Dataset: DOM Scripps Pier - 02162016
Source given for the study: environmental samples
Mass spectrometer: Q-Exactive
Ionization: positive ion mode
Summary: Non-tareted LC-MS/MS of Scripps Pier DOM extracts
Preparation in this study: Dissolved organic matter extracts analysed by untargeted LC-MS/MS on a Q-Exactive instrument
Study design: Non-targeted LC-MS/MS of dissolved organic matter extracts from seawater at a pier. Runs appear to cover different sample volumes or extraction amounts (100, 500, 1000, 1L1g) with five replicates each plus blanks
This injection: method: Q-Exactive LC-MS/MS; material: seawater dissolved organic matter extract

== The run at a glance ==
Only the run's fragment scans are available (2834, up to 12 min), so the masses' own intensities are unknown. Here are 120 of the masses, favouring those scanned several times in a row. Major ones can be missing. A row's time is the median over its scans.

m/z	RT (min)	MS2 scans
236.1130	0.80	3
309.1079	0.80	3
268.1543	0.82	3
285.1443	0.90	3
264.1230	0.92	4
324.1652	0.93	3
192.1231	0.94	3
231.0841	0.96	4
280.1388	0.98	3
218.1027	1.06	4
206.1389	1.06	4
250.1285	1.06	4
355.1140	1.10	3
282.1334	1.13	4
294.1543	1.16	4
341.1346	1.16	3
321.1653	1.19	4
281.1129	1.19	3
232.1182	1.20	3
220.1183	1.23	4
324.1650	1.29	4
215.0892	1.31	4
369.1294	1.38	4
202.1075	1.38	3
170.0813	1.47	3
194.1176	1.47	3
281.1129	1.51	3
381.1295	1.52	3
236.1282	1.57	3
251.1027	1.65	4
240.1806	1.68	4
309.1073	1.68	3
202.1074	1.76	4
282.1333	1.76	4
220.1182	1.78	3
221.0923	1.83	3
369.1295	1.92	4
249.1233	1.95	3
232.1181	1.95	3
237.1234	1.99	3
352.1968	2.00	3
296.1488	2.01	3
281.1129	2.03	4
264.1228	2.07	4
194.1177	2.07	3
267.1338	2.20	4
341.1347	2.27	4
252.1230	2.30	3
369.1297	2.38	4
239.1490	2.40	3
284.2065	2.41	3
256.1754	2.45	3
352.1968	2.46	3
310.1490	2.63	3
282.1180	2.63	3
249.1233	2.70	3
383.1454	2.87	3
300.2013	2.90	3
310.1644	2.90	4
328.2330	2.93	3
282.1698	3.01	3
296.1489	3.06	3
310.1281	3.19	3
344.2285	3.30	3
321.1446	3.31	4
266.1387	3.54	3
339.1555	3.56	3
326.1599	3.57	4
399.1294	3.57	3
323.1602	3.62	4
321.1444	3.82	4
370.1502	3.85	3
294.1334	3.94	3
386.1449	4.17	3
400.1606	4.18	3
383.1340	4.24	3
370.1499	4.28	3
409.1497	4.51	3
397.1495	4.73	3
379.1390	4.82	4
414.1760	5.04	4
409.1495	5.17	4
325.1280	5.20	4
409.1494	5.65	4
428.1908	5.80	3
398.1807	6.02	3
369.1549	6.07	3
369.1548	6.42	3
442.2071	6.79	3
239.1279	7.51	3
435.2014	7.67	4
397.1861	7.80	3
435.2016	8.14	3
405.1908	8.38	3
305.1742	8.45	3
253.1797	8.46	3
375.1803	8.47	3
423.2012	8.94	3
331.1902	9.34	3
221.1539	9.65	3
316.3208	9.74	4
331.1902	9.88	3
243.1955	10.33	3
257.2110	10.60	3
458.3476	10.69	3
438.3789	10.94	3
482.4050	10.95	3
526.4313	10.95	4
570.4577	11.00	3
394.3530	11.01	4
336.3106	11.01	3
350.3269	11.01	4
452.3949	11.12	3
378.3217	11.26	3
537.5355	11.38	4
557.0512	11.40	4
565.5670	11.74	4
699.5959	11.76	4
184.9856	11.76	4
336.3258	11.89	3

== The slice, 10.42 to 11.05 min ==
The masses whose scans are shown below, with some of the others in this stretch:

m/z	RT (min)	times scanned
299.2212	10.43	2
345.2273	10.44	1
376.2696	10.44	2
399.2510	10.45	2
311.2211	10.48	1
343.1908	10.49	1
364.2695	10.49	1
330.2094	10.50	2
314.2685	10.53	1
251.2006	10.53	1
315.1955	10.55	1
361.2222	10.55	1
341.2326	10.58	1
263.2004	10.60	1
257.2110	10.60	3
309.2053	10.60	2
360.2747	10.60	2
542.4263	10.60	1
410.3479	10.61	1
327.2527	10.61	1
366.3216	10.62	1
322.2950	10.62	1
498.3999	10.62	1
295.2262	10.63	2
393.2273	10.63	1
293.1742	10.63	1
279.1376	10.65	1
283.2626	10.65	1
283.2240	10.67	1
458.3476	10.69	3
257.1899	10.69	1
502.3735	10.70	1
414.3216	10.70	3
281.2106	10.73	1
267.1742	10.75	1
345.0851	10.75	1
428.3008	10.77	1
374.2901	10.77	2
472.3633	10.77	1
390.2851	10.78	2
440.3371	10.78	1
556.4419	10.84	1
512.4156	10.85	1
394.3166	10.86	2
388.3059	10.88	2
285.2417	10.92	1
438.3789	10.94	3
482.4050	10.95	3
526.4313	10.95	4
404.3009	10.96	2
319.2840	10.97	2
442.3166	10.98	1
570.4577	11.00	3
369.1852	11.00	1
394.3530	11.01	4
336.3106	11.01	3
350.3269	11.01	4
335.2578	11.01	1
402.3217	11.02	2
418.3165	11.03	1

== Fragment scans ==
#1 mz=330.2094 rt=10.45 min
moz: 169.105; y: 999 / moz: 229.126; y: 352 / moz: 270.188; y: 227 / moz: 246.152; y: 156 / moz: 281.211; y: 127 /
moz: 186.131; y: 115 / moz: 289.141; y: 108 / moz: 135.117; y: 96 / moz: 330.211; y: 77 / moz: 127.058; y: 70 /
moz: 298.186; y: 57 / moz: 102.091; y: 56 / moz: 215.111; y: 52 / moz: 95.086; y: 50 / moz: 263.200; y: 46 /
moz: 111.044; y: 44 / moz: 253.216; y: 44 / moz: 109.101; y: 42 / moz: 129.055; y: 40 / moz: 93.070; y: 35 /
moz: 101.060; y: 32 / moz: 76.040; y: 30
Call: C17H32NO3S+; most likely C17H31NO3S as [M+H]+. No structure assigned. Estimated probability 0.90.
Peaks: m/z 95.086 C7H11+; m/z 102.091 C5H12NO+; m/z 109.101 C8H13+; m/z 111.044 C6H7O2+; m/z 127.058 C7H11S+; m/z 135.117 C10H15+; m/z 169.105 C10H17S+; m/z 186.131 C10H20NS+; m/z 215.111 C11H19O2S+; m/z 229.126 C12H21O2S+; m/z 246.152 C12H24NO2S+; m/z 253.216 C16H29O2+; m/z 263.200 C17H27O2+; m/z 270.188 C15H28NOS+; m/z 281.211 C17H29O3+; m/z 330.211 C17H32NO3S+ (precursor)

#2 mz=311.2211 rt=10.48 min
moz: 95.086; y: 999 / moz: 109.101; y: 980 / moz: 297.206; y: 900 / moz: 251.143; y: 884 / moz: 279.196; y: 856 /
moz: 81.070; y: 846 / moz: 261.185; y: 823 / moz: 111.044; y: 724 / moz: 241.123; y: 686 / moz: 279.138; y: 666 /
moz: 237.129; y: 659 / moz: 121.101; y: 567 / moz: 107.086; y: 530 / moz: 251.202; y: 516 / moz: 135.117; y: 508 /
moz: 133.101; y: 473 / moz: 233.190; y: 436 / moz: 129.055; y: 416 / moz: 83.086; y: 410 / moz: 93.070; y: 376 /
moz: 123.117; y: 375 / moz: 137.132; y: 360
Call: The ion is C18H31O4+. Estimated probability 0.91.
Peaks: m/z 81.070 C6H9+; m/z 83.086 C6H11+; m/z 93.070 C7H9+; m/z 95.086 C7H11+; m/z 107.086 C8H11+; m/z 109.101 C8H13+; m/z 111.044 C6H7O2+; m/z 121.101 C9H13+; m/z 123.117 C9H15+; m/z 129.055 C6H9O3+; m/z 133.101 C10H13+; m/z 135.117 C10H15+; m/z 137.132 C10H17+; m/z 233.190 C16H25O+; m/z 251.202 C16H27O2+; m/z 261.185 C17H25O2+; m/z 279.196 C17H27O3+; m/z 297.206 C17H29O4+

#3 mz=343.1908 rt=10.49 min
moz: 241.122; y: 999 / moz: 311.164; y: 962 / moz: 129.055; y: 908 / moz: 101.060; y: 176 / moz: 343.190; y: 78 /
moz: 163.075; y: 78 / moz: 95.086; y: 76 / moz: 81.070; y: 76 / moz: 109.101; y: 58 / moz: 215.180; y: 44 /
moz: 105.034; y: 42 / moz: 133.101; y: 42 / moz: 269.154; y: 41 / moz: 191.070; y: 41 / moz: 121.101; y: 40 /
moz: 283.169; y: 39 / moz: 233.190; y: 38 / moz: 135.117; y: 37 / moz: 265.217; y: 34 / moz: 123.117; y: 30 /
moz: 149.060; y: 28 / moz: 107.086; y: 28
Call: The ion is C21H27O4+. Estimated probability 1.00.
Peaks: m/z 81.070 C6H9+; m/z 95.086 C7H11+; m/z 101.060 C5H9O2+; m/z 105.034 C7H5O+; m/z 109.101 C8H13+; m/z 121.101 C9H13+; m/z 129.055 C6H9O3+; m/z 133.101 C10H13+; m/z 163.075 C10H11O2+; m/z 191.070 C11H11O3+; m/z 215.180 C16H23+; m/z 241.122 C16H17O2+; m/z 269.154 C18H21O2+; m/z 311.164 C20H23O3+; m/z 343.190 C21H27O4+ (precursor)

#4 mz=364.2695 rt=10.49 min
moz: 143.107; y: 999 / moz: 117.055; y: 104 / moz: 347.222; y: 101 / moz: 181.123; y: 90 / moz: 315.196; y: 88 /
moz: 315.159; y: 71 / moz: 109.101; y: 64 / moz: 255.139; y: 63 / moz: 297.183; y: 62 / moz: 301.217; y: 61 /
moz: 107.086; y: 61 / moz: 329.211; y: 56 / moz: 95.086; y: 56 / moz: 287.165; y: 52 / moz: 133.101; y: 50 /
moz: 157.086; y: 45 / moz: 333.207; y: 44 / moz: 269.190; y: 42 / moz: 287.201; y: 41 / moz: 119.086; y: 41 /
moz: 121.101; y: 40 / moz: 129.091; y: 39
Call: C18H38NO6+; most likely C18H34O6 as [M+NH4]+. No structure assigned. Estimated probability 0.90.
Peaks: m/z 95.086 C7H11+; m/z 107.086 C8H11+; m/z 109.101 C8H13+; m/z 117.055 C5H9O3+; m/z 119.086 C9H11+; m/z 121.101 C9H13+; m/z 133.101 C10H13+; m/z 143.107 C8H15O2+; m/z 157.086 C8H13O3+; m/z 181.123 C11H17O2+

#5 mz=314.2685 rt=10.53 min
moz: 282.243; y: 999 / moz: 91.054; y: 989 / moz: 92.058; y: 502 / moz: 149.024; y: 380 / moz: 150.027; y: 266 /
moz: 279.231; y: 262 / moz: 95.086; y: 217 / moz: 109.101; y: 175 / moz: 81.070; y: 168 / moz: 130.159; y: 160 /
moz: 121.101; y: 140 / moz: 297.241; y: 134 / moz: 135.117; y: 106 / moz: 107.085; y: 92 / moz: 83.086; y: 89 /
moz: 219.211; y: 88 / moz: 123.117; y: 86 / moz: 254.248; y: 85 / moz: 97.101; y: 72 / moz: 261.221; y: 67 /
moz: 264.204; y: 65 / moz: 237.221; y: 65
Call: C18H36NO3+; most likely C18H35NO3 as [M+H]+. No structure assigned. Estimated probability 0.92.
Peaks: m/z 81.070 C6H9+; m/z 83.086 C6H11+; m/z 91.054 C7H7+; m/z 95.086 C7H11+; m/z 97.101 C7H13+; m/z 107.085 C8H11+; m/z 109.101 C8H13+; m/z 121.101 C9H13+; m/z 123.117 C9H15+; m/z 130.159 C8H20N+; m/z 135.117 C10H15+; m/z 219.211 C16H27+; m/z 237.221 C16H29O+; m/z 254.248 C16H32NO+; m/z 261.221 C18H29O+; m/z 279.231 C18H31O2+; m/z 282.243 C17H32NO2+

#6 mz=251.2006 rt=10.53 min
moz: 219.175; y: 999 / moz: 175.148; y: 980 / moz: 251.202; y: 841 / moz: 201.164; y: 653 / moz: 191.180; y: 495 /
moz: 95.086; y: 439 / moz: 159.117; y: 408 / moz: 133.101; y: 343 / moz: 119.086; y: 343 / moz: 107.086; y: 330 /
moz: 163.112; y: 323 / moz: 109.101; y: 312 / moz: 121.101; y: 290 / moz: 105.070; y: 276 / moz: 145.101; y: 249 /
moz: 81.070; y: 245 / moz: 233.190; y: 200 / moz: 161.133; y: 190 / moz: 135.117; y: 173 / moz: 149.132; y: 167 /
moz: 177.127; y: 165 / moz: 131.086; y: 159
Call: The ion is C16H27O2+. Estimated probability 1.00.
Peaks: m/z 81.070 C6H9+; m/z 95.086 C7H11+; m/z 105.070 C8H9+; m/z 107.086 C8H11+; m/z 109.101 C8H13+; m/z 119.086 C9H11+; m/z 121.101 C9H13+; m/z 131.086 C10H11+; m/z 133.101 C10H13+; m/z 135.117 C10H15+; m/z 149.132 C11H17+; m/z 161.133 C12H17+; m/z 163.112 C11H15O+; m/z 175.148 C13H19+; m/z 177.127 C12H17O+; m/z 191.180 C14H23+; m/z 201.164 C15H21+; m/z 219.175 C15H23O+; m/z 233.190 C16H25O+; m/z 251.202 C16H27O2+ (precursor)

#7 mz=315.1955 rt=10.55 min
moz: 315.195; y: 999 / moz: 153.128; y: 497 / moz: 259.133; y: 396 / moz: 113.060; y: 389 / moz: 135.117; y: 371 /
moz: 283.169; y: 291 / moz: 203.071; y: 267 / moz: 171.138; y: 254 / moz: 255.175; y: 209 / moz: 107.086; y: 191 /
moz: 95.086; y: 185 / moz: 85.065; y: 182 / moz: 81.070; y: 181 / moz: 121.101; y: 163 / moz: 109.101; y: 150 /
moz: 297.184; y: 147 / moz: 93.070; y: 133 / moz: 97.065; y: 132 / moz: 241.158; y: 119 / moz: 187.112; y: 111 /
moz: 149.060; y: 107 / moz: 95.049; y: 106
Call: The ion is C20H27O3+. Estimated probability 0.99.
Peaks: m/z 81.070 C6H9+; m/z 85.065 C5H9O+; m/z 93.070 C7H9+; m/z 95.049 C6H7O+; m/z 95.086 C7H11+; m/z 97.065 C6H9O+; m/z 107.086 C8H11+; m/z 109.101 C8H13+; m/z 113.060 C6H9O2+; m/z 121.101 C9H13+; m/z 135.117 C10H15+; m/z 149.060 C9H9O2+; m/z 153.128 C10H17O+; m/z 171.138 C10H19O2+; m/z 187.112 C13H15O+; m/z 203.071 C12H11O3+; m/z 241.158 C17H21O+; m/z 255.175 C18H23O+; m/z 259.133 C16H19O3+; m/z 283.169 C19H23O2+; m/z 297.184 C20H25O2+; m/z 315.195 C20H27O3+ (precursor)

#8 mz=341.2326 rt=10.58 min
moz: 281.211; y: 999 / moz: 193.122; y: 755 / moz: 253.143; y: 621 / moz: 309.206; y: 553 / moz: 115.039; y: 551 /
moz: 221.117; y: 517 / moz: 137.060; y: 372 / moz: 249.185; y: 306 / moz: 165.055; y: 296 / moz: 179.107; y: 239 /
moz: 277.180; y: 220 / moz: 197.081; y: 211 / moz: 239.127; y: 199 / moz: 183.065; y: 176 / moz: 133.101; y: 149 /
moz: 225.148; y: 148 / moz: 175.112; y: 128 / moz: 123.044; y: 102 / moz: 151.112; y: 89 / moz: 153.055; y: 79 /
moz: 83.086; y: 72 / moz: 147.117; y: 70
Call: C19H33O5+; most likely C19H32O5 as [M+H]+. No structure assigned. Estimated probability 0.90.
Peaks: m/z 83.086 C6H11+; m/z 115.039 C5H7O3+; m/z 123.044 C7H7O2+; m/z 133.101 C10H13+; m/z 137.060 C8H9O2+; m/z 147.117 C11H15+; m/z 151.112 C10H15O+; m/z 153.055 C8H9O3+; m/z 165.055 C9H9O3+; m/z 175.112 C12H15O+; m/z 179.107 C11H15O2+; m/z 183.065 C9H11O4+; m/z 193.122 C12H17O2+; m/z 197.081 C10H13O4+; m/z 225.148 C13H21O3+; m/z 239.127 C13H19O4+; m/z 249.185 C16H25O2+; m/z 253.143 C14H21O4+; m/z 277.180 C17H25O3+; m/z 281.211 C17H29O3+; m/z 309.206 C18H29O4+

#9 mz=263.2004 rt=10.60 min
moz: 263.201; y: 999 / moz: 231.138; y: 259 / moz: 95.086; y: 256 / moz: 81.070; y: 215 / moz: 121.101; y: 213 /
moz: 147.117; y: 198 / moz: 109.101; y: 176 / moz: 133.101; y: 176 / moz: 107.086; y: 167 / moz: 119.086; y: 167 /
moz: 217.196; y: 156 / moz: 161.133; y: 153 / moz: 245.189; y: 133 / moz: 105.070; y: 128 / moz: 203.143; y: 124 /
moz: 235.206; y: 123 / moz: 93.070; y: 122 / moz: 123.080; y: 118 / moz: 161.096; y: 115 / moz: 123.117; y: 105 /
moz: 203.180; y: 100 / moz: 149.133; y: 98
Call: The ion is C17H27O2+. Estimated probability 1.00.
Peaks: m/z 81.070 C6H9+; m/z 93.070 C7H9+; m/z 95.086 C7H11+; m/z 105.070 C8H9+; m/z 107.086 C8H11+; m/z 109.101 C8H13+; m/z 119.086 C9H11+; m/z 121.101 C9H13+; m/z 123.080 C8H11O+; m/z 123.117 C9H15+; m/z 133.101 C10H13+; m/z 147.117 C11H15+; m/z 149.133 C11H17+; m/z 161.096 C11H13O+; m/z 161.133 C12H17+; m/z 203.143 C14H19O+; m/z 203.180 C15H23+; m/z 217.196 C16H25+; m/z 235.206 C16H27O+; m/z 263.201 C17H27O2+ (precursor)

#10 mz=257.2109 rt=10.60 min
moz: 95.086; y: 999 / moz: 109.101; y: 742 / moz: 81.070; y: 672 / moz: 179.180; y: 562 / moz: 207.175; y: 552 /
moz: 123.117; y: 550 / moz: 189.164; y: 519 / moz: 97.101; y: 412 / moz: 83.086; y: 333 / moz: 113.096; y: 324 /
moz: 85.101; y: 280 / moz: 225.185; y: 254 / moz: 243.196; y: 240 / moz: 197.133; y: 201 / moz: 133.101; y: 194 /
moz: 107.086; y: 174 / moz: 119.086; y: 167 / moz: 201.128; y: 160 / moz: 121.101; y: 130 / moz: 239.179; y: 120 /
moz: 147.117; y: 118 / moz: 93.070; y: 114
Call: C15H29O3+; most likely C15H28O3 as [M+H]+. No structure assigned. Estimated probability 0.94.
Peaks: m/z 81.070 C6H9+; m/z 83.086 C6H11+; m/z 85.101 C6H13+; m/z 93.070 C7H9+; m/z 95.086 C7H11+; m/z 97.101 C7H13+; m/z 107.086 C8H11+; m/z 109.101 C8H13+; m/z 113.096 C7H13O+; m/z 119.086 C9H11+; m/z 121.101 C9H13+; m/z 123.117 C9H15+; m/z 133.101 C10H13+; m/z 179.180 C13H23+; m/z 189.164 C14H21+; m/z 207.175 C14H23O+; m/z 225.185 C14H25O2+; m/z 243.196 C14H27O3+
Structure candidates for C15H28O3 [M+H]+, most likely first: methyl 12-oxotetradecanoate, CCC(=O)CCCCCCCCCCC(=O)OC: 0.15; something else: 0.85

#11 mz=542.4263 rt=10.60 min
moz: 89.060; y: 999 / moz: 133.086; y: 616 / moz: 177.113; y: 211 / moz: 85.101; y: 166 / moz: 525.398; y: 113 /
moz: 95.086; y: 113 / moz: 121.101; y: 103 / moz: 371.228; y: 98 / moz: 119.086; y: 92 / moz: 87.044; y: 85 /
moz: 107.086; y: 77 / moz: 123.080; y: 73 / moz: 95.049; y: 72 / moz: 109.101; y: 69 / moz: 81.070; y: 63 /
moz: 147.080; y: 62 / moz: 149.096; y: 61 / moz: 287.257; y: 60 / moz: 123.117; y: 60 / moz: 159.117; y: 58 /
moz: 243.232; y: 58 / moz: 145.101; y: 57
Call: C27H60NO9+; most likely C27H56O9 as [M+NH4]+. No structure assigned. Estimated probability 0.95. Class: Organooxygen compounds.
Peaks: m/z 81.070 C6H9+; m/z 85.101 C6H13+; m/z 87.044 C4H7O2+; m/z 89.060 C4H9O2+; m/z 95.049 C6H7O+; m/z 95.086 C7H11+; m/z 107.086 C8H11+; m/z 109.101 C8H13+; m/z 119.086 C9H11+; m/z 121.101 C9H13+; m/z 123.080 C8H11O+; m/z 123.117 C9H15+; m/z 133.086 C6H13O3+; m/z 145.101 C11H13+; m/z 147.080 C10H11O+; m/z 149.096 C10H13O+; m/z 159.117 C12H15+; m/z 177.113 C8H17O4+; m/z 243.232 C15H31O2+; m/z 287.257 C17H35O3+; m/z 371.228 C16H35O9+
Structure candidates for C27H56O9 [M+NH4]+, most likely first: CCCCCCCCCCCOCCOCCOCCOCCOCCOCCOCCOCCO: 0.52; something else: 0.48

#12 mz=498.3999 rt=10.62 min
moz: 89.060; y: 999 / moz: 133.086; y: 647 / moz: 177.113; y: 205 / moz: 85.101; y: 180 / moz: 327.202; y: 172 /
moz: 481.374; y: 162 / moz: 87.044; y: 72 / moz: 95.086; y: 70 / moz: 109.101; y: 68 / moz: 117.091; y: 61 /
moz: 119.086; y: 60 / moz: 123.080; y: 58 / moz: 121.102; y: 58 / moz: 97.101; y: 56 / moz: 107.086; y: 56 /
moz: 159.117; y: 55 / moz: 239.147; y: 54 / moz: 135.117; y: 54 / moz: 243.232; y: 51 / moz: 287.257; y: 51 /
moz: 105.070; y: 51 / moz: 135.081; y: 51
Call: C25H56NO8+; most likely C25H52O8 as [M+NH4]+. No structure assigned. Estimated probability 0.96. Class: Organooxygen compounds.
Peaks: m/z 85.101 C6H13+; m/z 87.044 C4H7O2+; m/z 89.060 C4H9O2+; m/z 95.086 C7H11+; m/z 97.101 C7H13+; m/z 105.070 C8H9+; m/z 107.086 C8H11+; m/z 109.101 C8H13+; m/z 117.091 C6H13O2+; m/z 119.086 C9H11+; m/z 121.102 C9H13+; m/z 123.080 C8H11O+; m/z 133.086 C6H13O3+; m/z 135.081 C9H11O+; m/z 135.117 C10H15+; m/z 159.117 C12H15+; m/z 177.113 C8H17O4+; m/z 243.232 C15H31O2+; m/z 327.202 C14H31O8+; m/z 481.374 C25H53O8+
Structure candidates for C25H52O8 [M+NH4]+, most likely first: CCCCCCCCCCCOCCOCCOCCOCCOCCOCCOCCO: 0.37; something else: 0.63

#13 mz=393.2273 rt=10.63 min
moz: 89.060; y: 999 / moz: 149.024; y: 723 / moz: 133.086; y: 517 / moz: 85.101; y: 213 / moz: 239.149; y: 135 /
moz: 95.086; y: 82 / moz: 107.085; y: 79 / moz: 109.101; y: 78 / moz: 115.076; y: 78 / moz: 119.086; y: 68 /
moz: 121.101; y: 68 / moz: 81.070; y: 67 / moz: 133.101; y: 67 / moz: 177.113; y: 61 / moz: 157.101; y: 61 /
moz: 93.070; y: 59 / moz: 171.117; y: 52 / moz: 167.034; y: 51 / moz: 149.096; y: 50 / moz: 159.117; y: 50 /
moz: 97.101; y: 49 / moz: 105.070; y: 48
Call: C22H33O6+; most likely C22H32O6 as [M+H]+. No structure assigned. Estimated probability 0.95.
Peaks: m/z 81.070 C6H9+; m/z 85.101 C6H13+; m/z 93.070 C7H9+; m/z 95.086 C7H11+; m/z 97.101 C7H13+; m/z 105.070 C8H9+; m/z 107.085 C8H11+; m/z 109.101 C8H13+; m/z 115.076 C6H11O2+; m/z 119.086 C9H11+; m/z 121.101 C9H13+; m/z 133.101 C10H13+; m/z 149.024 C8H5O3+; m/z 149.096 C10H13O+; m/z 157.101 C12H13+; m/z 159.117 C12H15+; m/z 167.034 C8H7O4+; m/z 171.117 C13H15+; m/z 239.149 C10H23O6+

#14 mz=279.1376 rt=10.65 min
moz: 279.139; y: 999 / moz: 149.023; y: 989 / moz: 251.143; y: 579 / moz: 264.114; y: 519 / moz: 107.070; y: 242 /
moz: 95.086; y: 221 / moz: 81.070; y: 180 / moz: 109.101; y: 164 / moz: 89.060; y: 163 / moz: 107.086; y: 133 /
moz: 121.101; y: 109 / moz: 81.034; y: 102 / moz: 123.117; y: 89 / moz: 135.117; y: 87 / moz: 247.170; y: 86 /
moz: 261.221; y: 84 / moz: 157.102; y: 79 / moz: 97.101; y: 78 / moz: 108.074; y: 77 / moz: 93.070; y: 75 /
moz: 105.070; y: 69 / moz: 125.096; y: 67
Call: Best ion formula, uncertain: C19H19O2+. Estimated probability 0.75.
Peaks: m/z 81.034 C5H5O+; m/z 81.070 C6H9+; m/z 93.070 C7H9+; m/z 95.086 C7H11+; m/z 97.101 C7H13+; m/z 105.070 C8H9+; m/z 107.086 C8H11+; m/z 109.101 C8H13+; m/z 121.101 C9H13+; m/z 125.096 C8H13O+; m/z 157.102 C12H13+; m/z 251.143 C18H19O+; m/z 264.114 C18H16O2+•; m/z 279.139 C19H19O2+ (precursor)

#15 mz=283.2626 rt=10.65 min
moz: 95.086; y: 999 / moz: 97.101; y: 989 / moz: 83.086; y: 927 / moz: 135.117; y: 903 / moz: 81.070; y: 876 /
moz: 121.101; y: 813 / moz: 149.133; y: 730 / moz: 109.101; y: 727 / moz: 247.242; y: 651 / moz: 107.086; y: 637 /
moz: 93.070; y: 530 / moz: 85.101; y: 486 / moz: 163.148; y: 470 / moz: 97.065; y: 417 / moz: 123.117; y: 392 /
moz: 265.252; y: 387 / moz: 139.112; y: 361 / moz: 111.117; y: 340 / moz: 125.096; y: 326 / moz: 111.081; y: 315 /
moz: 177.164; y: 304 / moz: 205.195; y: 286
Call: The ion is C18H35O2+. Estimated probability 1.00.
Peaks: m/z 81.070 C6H9+; m/z 83.086 C6H11+; m/z 85.101 C6H13+; m/z 93.070 C7H9+; m/z 95.086 C7H11+; m/z 97.065 C6H9O+; m/z 97.101 C7H13+; m/z 107.086 C8H11+; m/z 109.101 C8H13+; m/z 111.081 C7H11O+; m/z 111.117 C8H15+; m/z 121.101 C9H13+; m/z 123.117 C9H15+; m/z 125.096 C8H13O+; m/z 135.117 C10H15+; m/z 139.112 C9H15O+; m/z 149.133 C11H17+; m/z 205.195 C15H25+; m/z 247.242 C18H31+; m/z 265.252 C18H33O+

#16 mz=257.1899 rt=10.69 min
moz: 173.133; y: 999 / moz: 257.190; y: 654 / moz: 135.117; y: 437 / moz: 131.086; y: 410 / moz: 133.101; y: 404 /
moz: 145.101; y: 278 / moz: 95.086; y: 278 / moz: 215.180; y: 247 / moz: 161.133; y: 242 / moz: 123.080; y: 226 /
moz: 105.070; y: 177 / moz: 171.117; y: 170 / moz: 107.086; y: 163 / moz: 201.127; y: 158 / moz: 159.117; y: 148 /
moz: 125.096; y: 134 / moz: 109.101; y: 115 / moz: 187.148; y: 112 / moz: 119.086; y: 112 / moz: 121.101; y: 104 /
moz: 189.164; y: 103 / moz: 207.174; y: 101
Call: The ion is C18H25O+. Estimated probability 1.00.
Peaks: m/z 95.086 C7H11+; m/z 105.070 C8H9+; m/z 107.086 C8H11+; m/z 109.101 C8H13+; m/z 119.086 C9H11+; m/z 121.101 C9H13+; m/z 123.080 C8H11O+; m/z 125.096 C8H13O+; m/z 131.086 C10H11+; m/z 133.101 C10H13+; m/z 135.117 C10H15+; m/z 145.101 C11H13+; m/z 159.117 C12H15+; m/z 161.133 C12H17+; m/z 171.117 C13H15+; m/z 173.133 C13H17+; m/z 187.148 C14H19+; m/z 189.164 C14H21+; m/z 201.127 C14H17O+; m/z 207.174 C14H23O+; m/z 215.180 C16H23+; m/z 257.190 C18H25O+ (precursor)

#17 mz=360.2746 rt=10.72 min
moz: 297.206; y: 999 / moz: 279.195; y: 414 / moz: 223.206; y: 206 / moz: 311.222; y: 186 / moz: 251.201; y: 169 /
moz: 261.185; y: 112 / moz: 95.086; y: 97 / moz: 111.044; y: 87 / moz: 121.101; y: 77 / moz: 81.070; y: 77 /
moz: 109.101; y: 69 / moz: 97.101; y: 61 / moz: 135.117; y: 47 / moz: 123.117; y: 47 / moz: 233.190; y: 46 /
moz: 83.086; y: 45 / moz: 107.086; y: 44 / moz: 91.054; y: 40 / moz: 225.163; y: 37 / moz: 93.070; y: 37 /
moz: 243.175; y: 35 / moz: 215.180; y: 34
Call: The ion is C19H38NO5+. Estimated probability 1.00.
Peaks: m/z 81.070 C6H9+; m/z 83.086 C6H11+; m/z 91.054 C7H7+; m/z 95.086 C7H11+; m/z 97.101 C7H13+; m/z 107.086 C8H11+; m/z 109.101 C8H13+; m/z 111.044 C6H7O2+; m/z 121.101 C9H13+; m/z 123.117 C9H15+; m/z 135.117 C10H15+; m/z 223.206 C15H27O+; m/z 233.190 C16H25O+; m/z 251.201 C16H27O2+; m/z 261.185 C17H25O2+; m/z 279.195 C17H27O3+; m/z 297.206 C17H29O4+; m/z 311.222 C18H31O4+

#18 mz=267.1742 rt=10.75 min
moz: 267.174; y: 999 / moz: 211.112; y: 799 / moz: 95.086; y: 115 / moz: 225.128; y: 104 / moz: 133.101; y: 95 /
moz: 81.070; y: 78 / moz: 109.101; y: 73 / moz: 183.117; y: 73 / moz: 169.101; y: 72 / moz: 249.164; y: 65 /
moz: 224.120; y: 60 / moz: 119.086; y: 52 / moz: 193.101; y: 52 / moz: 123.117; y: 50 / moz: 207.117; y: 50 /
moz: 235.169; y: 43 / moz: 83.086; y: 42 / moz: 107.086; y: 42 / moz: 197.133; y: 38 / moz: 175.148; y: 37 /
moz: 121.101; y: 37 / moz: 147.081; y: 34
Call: The ion is C19H23O+. Estimated probability 1.00.
Peaks: m/z 81.070 C6H9+; m/z 83.086 C6H11+; m/z 95.086 C7H11+; m/z 107.086 C8H11+; m/z 109.101 C8H13+; m/z 119.086 C9H11+; m/z 121.101 C9H13+; m/z 123.117 C9H15+; m/z 133.101 C10H13+; m/z 147.081 C10H11O+; m/z 169.101 C13H13+; m/z 175.148 C13H19+; m/z 183.117 C14H15+; m/z 193.101 C15H13+; m/z 197.133 C15H17+; m/z 207.117 C16H15+; m/z 211.112 C15H15O+; m/z 225.128 C16H17O+; m/z 249.164 C19H21+; m/z 267.174 C19H23O+ (precursor)

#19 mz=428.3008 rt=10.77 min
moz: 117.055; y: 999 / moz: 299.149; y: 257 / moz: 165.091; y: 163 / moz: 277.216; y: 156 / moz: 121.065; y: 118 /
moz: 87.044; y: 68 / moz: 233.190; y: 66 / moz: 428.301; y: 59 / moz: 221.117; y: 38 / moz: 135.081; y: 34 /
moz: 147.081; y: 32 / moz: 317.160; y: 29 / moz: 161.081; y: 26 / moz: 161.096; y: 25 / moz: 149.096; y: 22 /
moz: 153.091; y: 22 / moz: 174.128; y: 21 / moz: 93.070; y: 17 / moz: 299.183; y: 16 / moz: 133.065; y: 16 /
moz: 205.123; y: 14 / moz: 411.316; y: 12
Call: C23H42NO6+; most likely C23H38O6 as [M+NH4]+. No structure assigned. Estimated probability 0.99.
Peaks: m/z 87.044 C4H7O2+; m/z 117.055 C5H9O3+; m/z 121.065 C8H9O+; m/z 165.091 C10H13O2+; m/z 233.190 C16H25O+; m/z 277.216 C18H29O2+; m/z 299.149 C15H23O6+; m/z 428.301 C23H42NO6+ (precursor)
Structure candidates for C23H38O6 [M+NH4]+, most likely first: COC(=O)COCCOCCOCCOc1ccc(C(C)(C)CC(C)(C)C)cc1 (in silico): 0.20; CCCCCCCCc1ccc(OCCOCCOCCOCC(=O)OC)cc1: 0.04; something else: 0.76

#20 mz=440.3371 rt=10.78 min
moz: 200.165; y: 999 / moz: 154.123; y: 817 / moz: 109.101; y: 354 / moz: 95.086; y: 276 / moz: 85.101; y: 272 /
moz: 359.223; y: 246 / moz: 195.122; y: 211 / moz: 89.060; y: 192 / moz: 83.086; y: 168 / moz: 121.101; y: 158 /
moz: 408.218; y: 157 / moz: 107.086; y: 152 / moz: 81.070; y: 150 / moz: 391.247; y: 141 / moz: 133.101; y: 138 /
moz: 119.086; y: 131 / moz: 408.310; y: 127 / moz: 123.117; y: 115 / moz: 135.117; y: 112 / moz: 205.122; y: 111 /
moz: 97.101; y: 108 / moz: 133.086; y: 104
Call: Best ion formula, uncertain: C25H46NO5+. Estimated probability 0.81.
Peaks: m/z 81.070 C6H9+; m/z 83.086 C6H11+; m/z 85.101 C6H13+; m/z 95.086 C7H11+; m/z 97.101 C7H13+; m/z 107.086 C8H11+; m/z 109.101 C8H13+; m/z 119.086 C9H11+; m/z 121.101 C9H13+; m/z 123.117 C9H15+; m/z 133.101 C10H13+; m/z 135.117 C10H15+; m/z 154.123 C9H16NO+; m/z 195.122 C8H19O5+; m/z 200.165 C11H22NO2+; m/z 205.122 C13H17O2+; m/z 408.310 C24H42NO4+

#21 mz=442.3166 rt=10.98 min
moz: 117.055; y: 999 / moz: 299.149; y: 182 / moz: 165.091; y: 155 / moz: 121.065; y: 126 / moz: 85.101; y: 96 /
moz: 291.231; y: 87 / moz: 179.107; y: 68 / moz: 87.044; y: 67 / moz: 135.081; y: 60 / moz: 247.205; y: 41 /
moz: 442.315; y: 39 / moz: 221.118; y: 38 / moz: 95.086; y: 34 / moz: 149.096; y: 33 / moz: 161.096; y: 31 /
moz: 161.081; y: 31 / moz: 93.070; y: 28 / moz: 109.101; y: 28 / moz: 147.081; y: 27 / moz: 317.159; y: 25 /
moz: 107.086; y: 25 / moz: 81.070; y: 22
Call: C24H44NO6+; most likely C24H40O6 as [M+NH4]+. No structure assigned. Estimated probability 0.98. Class: Phenol ethers.
Peaks: m/z 85.101 C6H13+; m/z 87.044 C4H7O2+; m/z 117.055 C5H9O3+; m/z 121.065 C8H9O+; m/z 135.081 C9H11O+; m/z 165.091 C10H13O2+; m/z 179.107 C11H15O2+; m/z 247.205 C17H27O+; m/z 291.231 C19H31O2+; m/z 299.149 C15H23O6+; m/z 442.315 C24H44NO6+ (precursor)
Structure candidates for C24H40O6 [M+NH4]+, most likely first: CCCCCCCCCc1ccc(OCCOCCOCCOCC(=O)OC)cc1: 0.43; CCCCCCC(C)(C)c1ccc(OCCOCCOCCOCC(=O)OC)cc1 (in silico): 0.04; something else: 0.53

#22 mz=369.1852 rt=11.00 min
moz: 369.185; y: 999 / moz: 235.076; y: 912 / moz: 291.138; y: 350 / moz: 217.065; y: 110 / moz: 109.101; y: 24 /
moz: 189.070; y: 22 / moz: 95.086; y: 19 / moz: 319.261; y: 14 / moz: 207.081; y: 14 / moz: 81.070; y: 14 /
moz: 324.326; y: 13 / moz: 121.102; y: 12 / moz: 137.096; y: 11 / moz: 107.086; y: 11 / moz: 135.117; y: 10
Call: The ion is C26H25O2+. Estimated probability 0.91.
Peaks: m/z 217.065 C16H9O+; m/z 235.076 C16H11O2+; m/z 291.138 C20H19O2+; m/z 369.185 C26H25O2+ (precursor)

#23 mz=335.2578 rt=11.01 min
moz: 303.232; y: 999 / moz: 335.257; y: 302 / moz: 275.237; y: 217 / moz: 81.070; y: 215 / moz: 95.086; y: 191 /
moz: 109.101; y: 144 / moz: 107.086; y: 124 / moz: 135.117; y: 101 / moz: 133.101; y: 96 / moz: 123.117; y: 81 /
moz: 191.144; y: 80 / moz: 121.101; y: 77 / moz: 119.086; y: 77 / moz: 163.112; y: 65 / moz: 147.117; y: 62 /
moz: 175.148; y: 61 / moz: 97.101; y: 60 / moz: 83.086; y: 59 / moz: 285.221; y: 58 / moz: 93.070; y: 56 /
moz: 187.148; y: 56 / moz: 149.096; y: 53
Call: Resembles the [M+H]+ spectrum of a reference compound (CC1=C(CCC(C)CC(=O)O)C2(C)CCCC(C)(C)C2C(=O)C1, m/z 321.2424); the precursor differs by +CH2. Likely C21H34O3, observed as [M+H]+. Likely change: one more CH2 (methylated form or homolog). The scaffold is a hypothesis.
Peaks: m/z 81.070 C6H9+; m/z 83.086 C6H11+; m/z 93.070 C7H9+; m/z 95.086 C7H11+; m/z 97.101 C7H13+; m/z 107.086 C8H11+; m/z 109.101 C8H13+; m/z 119.086 C9H11+; m/z 121.101 C9H13+; m/z 123.117 C9H15+; m/z 133.101 C10H13+; m/z 135.117 C10H15+; m/z 147.117 C11H15+; m/z 149.096 C10H13O+; m/z 163.112 C11H15O+; m/z 175.148 C13H19+; m/z 187.148 C14H19+; m/z 191.144 C13H19O+; m/z 275.237 C19H31O+; m/z 285.221 C20H29O+; m/z 303.232 C20H31O2+; m/z 335.257 C21H35O3+ (precursor)

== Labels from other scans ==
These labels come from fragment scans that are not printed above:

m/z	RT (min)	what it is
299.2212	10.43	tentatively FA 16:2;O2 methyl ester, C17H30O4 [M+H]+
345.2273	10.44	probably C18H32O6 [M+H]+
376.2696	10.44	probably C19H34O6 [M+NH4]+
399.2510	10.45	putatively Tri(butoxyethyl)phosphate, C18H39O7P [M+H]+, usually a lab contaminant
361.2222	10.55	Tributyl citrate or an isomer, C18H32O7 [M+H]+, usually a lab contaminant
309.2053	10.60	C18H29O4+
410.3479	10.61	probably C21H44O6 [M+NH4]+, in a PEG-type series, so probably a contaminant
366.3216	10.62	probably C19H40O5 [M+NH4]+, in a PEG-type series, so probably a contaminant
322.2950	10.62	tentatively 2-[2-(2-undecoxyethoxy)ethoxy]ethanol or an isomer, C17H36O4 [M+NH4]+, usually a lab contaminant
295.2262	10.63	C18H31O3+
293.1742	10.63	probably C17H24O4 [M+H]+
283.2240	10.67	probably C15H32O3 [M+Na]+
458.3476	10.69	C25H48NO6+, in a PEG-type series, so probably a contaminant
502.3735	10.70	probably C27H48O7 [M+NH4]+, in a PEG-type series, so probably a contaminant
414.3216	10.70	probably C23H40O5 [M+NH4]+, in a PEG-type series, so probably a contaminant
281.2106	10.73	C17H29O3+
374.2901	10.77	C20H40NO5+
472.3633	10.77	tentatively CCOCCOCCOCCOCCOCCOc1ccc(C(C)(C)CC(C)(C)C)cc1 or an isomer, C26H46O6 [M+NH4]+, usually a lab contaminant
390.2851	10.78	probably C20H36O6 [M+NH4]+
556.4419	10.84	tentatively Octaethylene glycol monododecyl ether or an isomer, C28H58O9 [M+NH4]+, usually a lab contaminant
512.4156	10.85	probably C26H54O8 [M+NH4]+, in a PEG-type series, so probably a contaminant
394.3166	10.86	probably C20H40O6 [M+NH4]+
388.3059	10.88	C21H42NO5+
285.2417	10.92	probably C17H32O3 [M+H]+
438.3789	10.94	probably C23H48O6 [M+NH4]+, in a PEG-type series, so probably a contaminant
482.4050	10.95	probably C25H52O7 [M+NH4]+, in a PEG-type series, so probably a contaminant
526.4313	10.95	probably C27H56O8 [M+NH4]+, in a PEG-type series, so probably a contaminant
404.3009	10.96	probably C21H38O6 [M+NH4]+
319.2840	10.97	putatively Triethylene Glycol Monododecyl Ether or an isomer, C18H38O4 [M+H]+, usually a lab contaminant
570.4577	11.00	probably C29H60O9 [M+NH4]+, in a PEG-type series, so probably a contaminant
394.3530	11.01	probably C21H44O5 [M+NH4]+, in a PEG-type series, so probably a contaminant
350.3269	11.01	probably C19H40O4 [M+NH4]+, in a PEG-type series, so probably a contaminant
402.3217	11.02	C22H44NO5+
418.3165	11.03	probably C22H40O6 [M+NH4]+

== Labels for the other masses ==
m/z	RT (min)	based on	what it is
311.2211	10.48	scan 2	C18H31O4+
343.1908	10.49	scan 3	C21H27O4+
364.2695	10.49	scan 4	probably C18H34O6 [M+NH4]+
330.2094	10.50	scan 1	probably C17H31NO3S [M+H]+
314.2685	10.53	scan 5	probably C18H35NO3 [M+H]+
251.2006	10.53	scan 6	C16H27O2+
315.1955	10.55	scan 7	C20H27O3+
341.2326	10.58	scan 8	probably C19H32O5 [M+H]+
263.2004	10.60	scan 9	C17H27O2+
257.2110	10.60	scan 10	probably C15H28O3 [M+H]+
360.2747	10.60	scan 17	C19H38NO5+
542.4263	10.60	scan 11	probably C27H56O9 [M+NH4]+, in a PEG-type series, so probably a contaminant
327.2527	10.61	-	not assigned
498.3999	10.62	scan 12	probably C25H52O8 [M+NH4]+, in a PEG-type series, so probably a contaminant
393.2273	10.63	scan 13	probably C22H32O6 [M+H]+
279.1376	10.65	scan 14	tentatively C19H19O2+
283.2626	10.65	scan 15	C18H35O2+
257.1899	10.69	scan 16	C18H25O+
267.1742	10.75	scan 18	C19H23O+
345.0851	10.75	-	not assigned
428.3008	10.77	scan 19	probably C23H38O6 [M+NH4]+
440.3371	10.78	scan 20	tentatively C25H46NO5+
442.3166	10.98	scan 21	probably C24H40O6 [M+NH4]+
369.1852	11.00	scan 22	C26H25O2+
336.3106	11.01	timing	probably [M+NH4]+ of the molecule that gives 319.2840 (putatively Triethylene Glycol Monododecyl Ether or an isomer), usually a lab contaminant
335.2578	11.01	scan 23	probably C21H34O3 [M+H]+

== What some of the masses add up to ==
- At 10.97 min, 2 masses probably come from one molecule, putatively Triethylene Glycol Monododecyl Ether or an isomer (C18H38O4), usually a lab contaminant: 319.2840 [M+H]+ and 336.3106 [M+NH4]+.